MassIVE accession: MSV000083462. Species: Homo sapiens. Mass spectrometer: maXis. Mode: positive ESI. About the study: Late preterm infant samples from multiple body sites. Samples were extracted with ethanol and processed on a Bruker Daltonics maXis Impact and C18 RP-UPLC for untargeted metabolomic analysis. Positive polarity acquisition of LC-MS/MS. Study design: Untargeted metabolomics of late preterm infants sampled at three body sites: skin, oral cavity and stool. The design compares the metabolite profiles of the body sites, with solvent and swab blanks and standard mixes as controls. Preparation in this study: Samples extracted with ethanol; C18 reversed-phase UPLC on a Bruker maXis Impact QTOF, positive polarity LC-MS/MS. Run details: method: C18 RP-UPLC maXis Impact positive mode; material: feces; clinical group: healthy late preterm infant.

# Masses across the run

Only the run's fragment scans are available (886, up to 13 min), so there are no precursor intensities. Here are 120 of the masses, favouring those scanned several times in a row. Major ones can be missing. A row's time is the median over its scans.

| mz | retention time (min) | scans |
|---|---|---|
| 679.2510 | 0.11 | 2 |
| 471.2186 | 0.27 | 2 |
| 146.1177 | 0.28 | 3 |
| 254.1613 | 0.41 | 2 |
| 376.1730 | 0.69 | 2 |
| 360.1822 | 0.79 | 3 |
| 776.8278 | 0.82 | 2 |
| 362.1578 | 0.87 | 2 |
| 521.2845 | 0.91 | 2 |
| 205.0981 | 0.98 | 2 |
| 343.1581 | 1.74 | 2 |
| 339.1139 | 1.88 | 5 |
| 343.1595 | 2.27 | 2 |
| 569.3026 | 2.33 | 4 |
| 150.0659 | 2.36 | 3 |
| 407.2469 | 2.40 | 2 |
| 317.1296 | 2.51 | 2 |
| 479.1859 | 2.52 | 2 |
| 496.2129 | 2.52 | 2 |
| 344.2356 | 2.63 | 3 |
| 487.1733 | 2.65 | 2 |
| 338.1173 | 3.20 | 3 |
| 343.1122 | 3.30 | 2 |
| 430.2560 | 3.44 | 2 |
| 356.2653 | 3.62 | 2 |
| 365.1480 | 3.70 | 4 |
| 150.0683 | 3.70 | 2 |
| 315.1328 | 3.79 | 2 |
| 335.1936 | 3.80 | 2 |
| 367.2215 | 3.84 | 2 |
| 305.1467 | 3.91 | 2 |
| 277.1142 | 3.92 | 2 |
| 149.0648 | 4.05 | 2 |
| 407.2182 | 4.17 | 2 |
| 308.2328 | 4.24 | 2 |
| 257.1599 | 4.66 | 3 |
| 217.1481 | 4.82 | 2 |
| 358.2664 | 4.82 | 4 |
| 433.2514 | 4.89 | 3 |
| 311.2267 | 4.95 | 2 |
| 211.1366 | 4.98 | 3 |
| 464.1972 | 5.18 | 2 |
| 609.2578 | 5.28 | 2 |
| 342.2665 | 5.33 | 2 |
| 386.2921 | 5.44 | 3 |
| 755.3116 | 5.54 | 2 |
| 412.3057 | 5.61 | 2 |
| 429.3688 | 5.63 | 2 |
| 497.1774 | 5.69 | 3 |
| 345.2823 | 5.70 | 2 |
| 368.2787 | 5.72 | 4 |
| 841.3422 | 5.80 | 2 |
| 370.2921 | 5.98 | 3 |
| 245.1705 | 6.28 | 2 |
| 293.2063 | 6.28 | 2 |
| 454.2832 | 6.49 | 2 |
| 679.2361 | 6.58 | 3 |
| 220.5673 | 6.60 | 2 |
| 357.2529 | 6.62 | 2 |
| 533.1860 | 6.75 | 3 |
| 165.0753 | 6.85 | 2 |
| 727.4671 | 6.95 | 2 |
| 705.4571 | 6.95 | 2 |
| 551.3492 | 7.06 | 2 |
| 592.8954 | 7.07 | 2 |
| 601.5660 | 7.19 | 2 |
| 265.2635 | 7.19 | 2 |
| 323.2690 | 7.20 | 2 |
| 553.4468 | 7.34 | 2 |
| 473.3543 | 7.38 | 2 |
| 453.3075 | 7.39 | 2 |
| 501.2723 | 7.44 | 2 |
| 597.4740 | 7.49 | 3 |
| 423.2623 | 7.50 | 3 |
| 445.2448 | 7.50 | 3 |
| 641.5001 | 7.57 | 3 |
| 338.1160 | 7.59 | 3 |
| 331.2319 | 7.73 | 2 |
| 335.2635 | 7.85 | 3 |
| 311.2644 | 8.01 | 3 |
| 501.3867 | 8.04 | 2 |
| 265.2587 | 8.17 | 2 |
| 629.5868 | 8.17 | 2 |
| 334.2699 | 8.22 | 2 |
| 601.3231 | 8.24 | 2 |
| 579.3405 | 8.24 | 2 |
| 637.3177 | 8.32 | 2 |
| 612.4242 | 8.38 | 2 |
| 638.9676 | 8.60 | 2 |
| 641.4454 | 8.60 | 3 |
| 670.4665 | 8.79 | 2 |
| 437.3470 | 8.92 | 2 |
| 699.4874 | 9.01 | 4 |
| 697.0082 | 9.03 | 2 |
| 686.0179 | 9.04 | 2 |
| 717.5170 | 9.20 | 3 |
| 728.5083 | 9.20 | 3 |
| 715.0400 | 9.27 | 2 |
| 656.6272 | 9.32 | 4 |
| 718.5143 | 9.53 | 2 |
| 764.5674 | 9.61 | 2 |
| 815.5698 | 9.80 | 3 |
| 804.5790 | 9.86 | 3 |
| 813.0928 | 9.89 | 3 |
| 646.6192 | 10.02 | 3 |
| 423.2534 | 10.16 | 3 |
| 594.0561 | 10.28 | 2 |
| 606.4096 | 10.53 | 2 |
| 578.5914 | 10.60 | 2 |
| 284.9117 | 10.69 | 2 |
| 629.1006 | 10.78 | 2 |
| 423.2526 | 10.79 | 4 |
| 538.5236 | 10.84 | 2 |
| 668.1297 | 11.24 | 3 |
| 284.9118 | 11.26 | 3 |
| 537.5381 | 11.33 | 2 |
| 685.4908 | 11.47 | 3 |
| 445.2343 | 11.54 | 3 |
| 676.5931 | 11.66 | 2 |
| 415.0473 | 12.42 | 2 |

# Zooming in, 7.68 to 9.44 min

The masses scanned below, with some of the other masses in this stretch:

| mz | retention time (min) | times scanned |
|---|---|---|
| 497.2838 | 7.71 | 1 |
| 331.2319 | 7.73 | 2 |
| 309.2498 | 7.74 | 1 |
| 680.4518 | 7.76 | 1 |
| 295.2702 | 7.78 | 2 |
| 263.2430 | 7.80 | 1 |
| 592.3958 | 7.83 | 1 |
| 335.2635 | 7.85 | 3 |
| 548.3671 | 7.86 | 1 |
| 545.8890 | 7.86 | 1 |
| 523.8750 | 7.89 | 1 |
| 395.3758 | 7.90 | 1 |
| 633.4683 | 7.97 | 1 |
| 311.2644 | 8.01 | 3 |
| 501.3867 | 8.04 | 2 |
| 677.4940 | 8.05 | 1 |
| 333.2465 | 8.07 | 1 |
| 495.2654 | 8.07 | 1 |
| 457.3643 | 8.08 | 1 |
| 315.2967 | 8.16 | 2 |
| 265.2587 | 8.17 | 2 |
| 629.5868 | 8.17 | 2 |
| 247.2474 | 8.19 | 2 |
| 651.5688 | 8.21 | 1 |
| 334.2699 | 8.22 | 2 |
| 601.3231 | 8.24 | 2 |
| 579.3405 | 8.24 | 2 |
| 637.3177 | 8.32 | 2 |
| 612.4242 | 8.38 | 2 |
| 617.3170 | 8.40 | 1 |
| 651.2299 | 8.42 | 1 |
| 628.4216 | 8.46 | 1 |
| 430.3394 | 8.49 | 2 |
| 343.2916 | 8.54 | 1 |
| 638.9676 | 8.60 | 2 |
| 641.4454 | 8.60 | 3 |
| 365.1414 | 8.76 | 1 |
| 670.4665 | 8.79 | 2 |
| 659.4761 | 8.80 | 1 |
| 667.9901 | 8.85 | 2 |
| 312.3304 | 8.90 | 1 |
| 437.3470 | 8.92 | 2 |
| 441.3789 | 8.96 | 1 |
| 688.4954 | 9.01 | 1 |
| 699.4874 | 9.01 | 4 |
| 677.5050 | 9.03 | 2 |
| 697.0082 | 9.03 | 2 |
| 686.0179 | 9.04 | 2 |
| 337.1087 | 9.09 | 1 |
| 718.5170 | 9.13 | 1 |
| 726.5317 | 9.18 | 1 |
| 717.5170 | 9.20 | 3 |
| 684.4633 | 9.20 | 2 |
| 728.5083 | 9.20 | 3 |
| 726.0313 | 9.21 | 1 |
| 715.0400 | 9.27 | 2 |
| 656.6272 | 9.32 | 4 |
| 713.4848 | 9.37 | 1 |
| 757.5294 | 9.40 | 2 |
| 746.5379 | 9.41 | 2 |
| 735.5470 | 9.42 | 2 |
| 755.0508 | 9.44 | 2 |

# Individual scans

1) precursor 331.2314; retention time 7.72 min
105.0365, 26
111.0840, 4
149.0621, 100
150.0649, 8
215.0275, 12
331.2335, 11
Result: Candidate ion formulas, none certain: C18H35O3S+, score 0.15. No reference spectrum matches.

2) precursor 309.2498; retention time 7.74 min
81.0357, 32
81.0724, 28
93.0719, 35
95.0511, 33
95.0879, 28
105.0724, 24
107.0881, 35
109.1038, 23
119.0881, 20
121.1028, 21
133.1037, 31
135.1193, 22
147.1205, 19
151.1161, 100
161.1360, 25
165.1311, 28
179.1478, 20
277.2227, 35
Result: Precursor loses CH4O to 277.2227. Small ions: 95.0511 C6H7O+, 93.0719 C7H9+, 81.0357 C5H5O+. No confident formula. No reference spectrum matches.

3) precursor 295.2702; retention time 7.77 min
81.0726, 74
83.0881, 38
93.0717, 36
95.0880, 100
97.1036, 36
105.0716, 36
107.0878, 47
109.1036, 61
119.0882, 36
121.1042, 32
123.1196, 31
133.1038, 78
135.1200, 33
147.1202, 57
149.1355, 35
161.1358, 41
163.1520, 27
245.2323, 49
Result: Small ions: 93.0717 C7H9+. No confident formula. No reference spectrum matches.

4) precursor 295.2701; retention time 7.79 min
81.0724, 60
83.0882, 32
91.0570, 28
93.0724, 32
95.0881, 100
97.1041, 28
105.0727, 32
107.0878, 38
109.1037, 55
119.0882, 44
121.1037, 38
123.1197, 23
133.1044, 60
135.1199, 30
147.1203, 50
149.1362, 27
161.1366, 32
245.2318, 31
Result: No confident formula. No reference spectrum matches.

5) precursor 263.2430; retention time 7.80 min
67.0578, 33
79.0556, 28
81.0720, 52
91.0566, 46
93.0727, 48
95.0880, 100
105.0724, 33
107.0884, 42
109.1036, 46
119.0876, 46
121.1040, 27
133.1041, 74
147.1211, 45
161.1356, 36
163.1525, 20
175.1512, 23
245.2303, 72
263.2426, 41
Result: No confident formula. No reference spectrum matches.

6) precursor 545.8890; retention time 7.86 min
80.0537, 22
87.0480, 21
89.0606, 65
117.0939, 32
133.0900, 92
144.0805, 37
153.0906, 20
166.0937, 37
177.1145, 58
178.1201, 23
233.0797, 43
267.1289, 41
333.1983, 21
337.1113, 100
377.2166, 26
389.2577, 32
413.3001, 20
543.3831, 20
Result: Small ions: 89.0606 C4H9O2+. Commonly read as 89.0606 (polyethylene glycol unit), though other structures fit. No confident formula. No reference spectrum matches.

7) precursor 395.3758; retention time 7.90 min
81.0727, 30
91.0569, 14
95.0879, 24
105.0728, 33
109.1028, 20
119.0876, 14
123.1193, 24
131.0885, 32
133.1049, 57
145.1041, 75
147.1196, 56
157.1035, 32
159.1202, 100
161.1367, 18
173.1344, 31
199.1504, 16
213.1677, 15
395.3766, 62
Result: Small ions: 109.1028 C8H13+. No confident formula. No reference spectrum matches.

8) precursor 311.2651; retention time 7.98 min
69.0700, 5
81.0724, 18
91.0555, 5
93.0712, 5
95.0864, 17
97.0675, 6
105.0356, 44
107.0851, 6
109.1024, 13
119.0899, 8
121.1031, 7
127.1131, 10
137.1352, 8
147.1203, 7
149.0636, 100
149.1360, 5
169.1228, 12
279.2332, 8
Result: Small ions: 109.1024 C8H13+, 95.0864 C7H11+, 93.0712 C7H9+, 69.0700 C5H9+. No confident formula. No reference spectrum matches.

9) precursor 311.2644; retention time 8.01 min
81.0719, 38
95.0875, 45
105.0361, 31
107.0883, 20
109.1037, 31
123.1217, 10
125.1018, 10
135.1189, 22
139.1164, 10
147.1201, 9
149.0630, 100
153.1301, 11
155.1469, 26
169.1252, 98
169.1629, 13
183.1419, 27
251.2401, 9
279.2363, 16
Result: Precursor loses CH4O to 279.2363. Small ions: 95.0875 C7H11+, 81.0719 C6H9+. No confident formula. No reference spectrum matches.

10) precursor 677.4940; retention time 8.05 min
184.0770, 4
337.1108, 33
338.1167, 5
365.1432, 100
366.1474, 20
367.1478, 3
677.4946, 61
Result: Best ion formula, uncertain: C38H70NaO8+. This ion alone may not settle the call. Some main peaks are unassigned, so the spectrum may be mixed.

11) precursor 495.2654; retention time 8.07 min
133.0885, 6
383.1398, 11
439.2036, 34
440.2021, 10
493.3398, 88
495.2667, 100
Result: Composition C30H40O4P+; not identified further. A better scan would help confirm this.

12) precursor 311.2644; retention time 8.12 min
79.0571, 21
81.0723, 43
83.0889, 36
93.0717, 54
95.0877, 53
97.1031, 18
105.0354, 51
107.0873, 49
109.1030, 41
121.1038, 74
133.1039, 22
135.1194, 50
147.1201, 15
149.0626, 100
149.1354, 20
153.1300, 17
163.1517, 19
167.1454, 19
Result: Small ions: 109.1030 C8H13+, 107.0873 C8H11+, 97.1031 C7H13+, 95.0877 C7H11+, 93.0717 C7H9+. No confident formula. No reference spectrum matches.

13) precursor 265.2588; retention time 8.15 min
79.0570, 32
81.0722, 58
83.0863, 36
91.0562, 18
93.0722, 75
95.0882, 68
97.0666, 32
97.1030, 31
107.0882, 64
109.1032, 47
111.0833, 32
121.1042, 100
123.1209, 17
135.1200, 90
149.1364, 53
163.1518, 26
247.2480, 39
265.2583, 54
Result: Precursor loses H2O to 247.2480. No confident formula. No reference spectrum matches.

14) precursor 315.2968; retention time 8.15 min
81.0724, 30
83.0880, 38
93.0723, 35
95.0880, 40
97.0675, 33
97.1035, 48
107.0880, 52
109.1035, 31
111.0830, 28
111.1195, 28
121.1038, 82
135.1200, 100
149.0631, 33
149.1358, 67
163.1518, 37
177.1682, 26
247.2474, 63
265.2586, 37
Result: No confident formula. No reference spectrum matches.

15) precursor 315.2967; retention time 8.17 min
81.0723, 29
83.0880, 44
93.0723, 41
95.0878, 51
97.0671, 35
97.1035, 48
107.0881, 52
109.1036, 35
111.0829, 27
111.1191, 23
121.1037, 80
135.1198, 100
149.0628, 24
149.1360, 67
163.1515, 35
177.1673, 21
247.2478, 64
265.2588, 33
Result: Small ions: 111.1191 C8H15+, 95.0878 C7H11+. No confident formula. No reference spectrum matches.

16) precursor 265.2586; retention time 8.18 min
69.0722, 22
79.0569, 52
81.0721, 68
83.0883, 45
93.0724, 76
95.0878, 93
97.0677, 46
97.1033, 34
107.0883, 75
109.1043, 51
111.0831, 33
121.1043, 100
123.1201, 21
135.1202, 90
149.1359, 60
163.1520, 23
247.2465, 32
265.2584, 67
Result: Precursor loses H2O to 247.2465. No confident formula. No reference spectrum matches.

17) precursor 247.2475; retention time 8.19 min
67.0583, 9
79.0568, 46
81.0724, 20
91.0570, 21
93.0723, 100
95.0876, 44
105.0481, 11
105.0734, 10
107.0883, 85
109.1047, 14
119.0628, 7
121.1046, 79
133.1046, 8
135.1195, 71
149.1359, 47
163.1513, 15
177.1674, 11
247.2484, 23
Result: No confident formula. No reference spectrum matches.

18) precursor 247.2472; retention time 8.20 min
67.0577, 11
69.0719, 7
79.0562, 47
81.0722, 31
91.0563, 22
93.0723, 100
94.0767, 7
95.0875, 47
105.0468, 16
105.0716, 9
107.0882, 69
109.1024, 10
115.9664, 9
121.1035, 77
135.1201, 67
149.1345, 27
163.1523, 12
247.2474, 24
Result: No confident formula. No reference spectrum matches.

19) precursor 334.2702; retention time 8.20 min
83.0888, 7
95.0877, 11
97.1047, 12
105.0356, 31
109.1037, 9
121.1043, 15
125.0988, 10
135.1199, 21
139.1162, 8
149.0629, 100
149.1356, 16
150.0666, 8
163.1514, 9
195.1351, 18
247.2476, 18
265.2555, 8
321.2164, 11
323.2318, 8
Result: Small ions: 95.0877 C7H11+. No confident formula. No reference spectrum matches.

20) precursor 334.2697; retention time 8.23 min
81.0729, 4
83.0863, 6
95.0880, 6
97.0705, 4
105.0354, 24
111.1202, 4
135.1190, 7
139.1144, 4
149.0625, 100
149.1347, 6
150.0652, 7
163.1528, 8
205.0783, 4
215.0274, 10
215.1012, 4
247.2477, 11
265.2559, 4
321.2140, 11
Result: Small ions: 83.0863 C6H11+. No confident formula. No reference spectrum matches.

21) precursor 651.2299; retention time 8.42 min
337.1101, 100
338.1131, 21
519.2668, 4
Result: Candidate ion formulas, none certain: C31H39O15+, score 0.48. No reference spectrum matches.

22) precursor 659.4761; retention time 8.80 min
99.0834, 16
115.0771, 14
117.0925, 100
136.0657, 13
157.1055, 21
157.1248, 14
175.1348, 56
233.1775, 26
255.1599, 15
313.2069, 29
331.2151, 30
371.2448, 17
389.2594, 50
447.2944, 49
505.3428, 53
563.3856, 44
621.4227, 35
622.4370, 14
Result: Small ions: 157.1248 C9H17O2+. No confident formula. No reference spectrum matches.

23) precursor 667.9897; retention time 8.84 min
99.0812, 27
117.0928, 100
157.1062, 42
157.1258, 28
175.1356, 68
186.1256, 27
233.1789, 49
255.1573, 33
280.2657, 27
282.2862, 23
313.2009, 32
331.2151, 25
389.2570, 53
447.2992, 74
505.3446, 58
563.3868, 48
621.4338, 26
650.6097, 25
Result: No confident formula. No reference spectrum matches.

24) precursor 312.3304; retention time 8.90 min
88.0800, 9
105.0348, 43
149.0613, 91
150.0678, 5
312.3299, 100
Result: Composition C20H42NO+; not identified further. A better scan would help confirm this.

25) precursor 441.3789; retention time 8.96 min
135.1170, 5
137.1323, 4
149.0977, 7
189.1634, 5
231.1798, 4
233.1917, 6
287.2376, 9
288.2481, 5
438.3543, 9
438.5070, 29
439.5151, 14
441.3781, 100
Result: Composition C30H49O2+; not identified further. A better scan would help confirm this.

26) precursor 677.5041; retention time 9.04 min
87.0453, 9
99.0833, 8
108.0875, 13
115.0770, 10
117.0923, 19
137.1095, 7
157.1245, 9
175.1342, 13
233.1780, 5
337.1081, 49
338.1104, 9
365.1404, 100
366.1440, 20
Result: Best ion formula, uncertain: C37H70N2NaO7+. A better scan would help confirm this.

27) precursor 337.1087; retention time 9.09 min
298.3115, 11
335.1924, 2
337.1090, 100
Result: Best ion formula, uncertain: C18H18NaO5+. A better scan would help confirm this.

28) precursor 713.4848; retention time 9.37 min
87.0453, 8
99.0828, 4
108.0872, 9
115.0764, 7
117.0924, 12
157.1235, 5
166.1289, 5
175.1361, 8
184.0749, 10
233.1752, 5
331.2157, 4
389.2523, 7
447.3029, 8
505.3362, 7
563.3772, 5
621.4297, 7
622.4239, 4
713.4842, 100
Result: Precursor loses C3H9NO2 to 622.4239. Small ions: 87.0453 C4H7O2+. No confident formula. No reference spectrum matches.

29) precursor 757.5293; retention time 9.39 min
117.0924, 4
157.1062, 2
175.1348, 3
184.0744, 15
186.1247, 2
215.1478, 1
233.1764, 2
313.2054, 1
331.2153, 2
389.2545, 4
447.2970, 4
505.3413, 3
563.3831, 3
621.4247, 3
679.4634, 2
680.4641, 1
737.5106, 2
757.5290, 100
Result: Best ion formula, uncertain: C42H75N2NaO6P+. This ion alone may not settle the call. (p = 0.85).
Peak formulas, by exact mass: 757.5290 C42H75N2NaO6P+ (precursor); 186.1247 C11H17NNa+; 117.0924 C6H13O2+

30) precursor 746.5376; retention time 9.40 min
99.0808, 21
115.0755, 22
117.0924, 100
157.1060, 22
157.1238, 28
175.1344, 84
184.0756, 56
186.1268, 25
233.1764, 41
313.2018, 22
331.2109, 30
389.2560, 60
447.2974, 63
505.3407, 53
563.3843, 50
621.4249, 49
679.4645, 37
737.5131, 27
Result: Candidate ion formulas, none certain: C40H76NO11+, score 0.13. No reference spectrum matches.

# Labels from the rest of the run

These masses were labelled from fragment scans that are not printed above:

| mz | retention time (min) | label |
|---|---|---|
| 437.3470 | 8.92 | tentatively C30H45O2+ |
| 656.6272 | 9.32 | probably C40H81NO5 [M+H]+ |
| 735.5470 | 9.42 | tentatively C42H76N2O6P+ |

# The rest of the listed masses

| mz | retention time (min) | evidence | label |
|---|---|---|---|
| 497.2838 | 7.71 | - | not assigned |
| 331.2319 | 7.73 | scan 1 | not assigned |
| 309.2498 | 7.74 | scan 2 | not assigned |
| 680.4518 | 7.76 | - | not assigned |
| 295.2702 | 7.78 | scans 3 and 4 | not assigned |
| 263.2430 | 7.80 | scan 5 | not assigned |
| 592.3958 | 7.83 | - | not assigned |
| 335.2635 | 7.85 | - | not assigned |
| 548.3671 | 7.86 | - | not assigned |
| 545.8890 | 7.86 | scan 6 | not assigned |
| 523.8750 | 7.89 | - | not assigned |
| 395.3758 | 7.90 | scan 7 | not assigned |
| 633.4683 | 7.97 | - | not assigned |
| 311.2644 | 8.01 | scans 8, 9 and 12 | not assigned |
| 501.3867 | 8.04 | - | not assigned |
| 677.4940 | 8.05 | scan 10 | tentatively C38H70NaO8+ (the spectrum may be mixed) |
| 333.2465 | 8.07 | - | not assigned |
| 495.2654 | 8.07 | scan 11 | probably C30H40O4P+ |
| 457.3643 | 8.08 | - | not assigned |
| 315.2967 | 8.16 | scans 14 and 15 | not assigned |
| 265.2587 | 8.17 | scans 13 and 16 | not assigned |
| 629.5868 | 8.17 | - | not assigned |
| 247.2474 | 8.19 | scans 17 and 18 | not assigned |
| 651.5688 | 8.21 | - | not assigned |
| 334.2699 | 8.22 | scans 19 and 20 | not assigned |
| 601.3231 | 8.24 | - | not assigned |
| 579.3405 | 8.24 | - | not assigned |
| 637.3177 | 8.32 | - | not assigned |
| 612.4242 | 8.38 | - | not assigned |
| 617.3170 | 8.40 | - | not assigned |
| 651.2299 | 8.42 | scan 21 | not assigned |
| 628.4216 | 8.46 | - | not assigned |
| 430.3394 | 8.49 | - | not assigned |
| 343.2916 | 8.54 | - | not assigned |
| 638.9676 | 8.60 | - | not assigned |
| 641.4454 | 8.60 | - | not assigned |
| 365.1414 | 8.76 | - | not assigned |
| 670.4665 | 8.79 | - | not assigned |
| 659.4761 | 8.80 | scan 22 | not assigned |
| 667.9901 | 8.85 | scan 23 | not assigned |
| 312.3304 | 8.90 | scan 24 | probably C20H42NO+ |
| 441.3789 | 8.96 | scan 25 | probably C30H49O2+ |
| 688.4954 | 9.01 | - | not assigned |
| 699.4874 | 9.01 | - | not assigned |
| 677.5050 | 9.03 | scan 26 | tentatively C37H70N2NaO7+ |
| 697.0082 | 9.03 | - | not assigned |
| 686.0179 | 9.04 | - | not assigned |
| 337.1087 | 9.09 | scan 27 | tentatively C18H18NaO5+ |
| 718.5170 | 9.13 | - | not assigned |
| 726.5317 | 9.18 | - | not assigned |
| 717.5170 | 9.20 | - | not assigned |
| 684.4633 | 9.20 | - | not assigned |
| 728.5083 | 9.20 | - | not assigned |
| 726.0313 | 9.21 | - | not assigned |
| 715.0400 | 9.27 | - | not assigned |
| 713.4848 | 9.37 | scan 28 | not assigned |
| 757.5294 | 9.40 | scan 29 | tentatively C42H75N2NaO6P+ |
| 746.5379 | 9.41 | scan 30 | not assigned |
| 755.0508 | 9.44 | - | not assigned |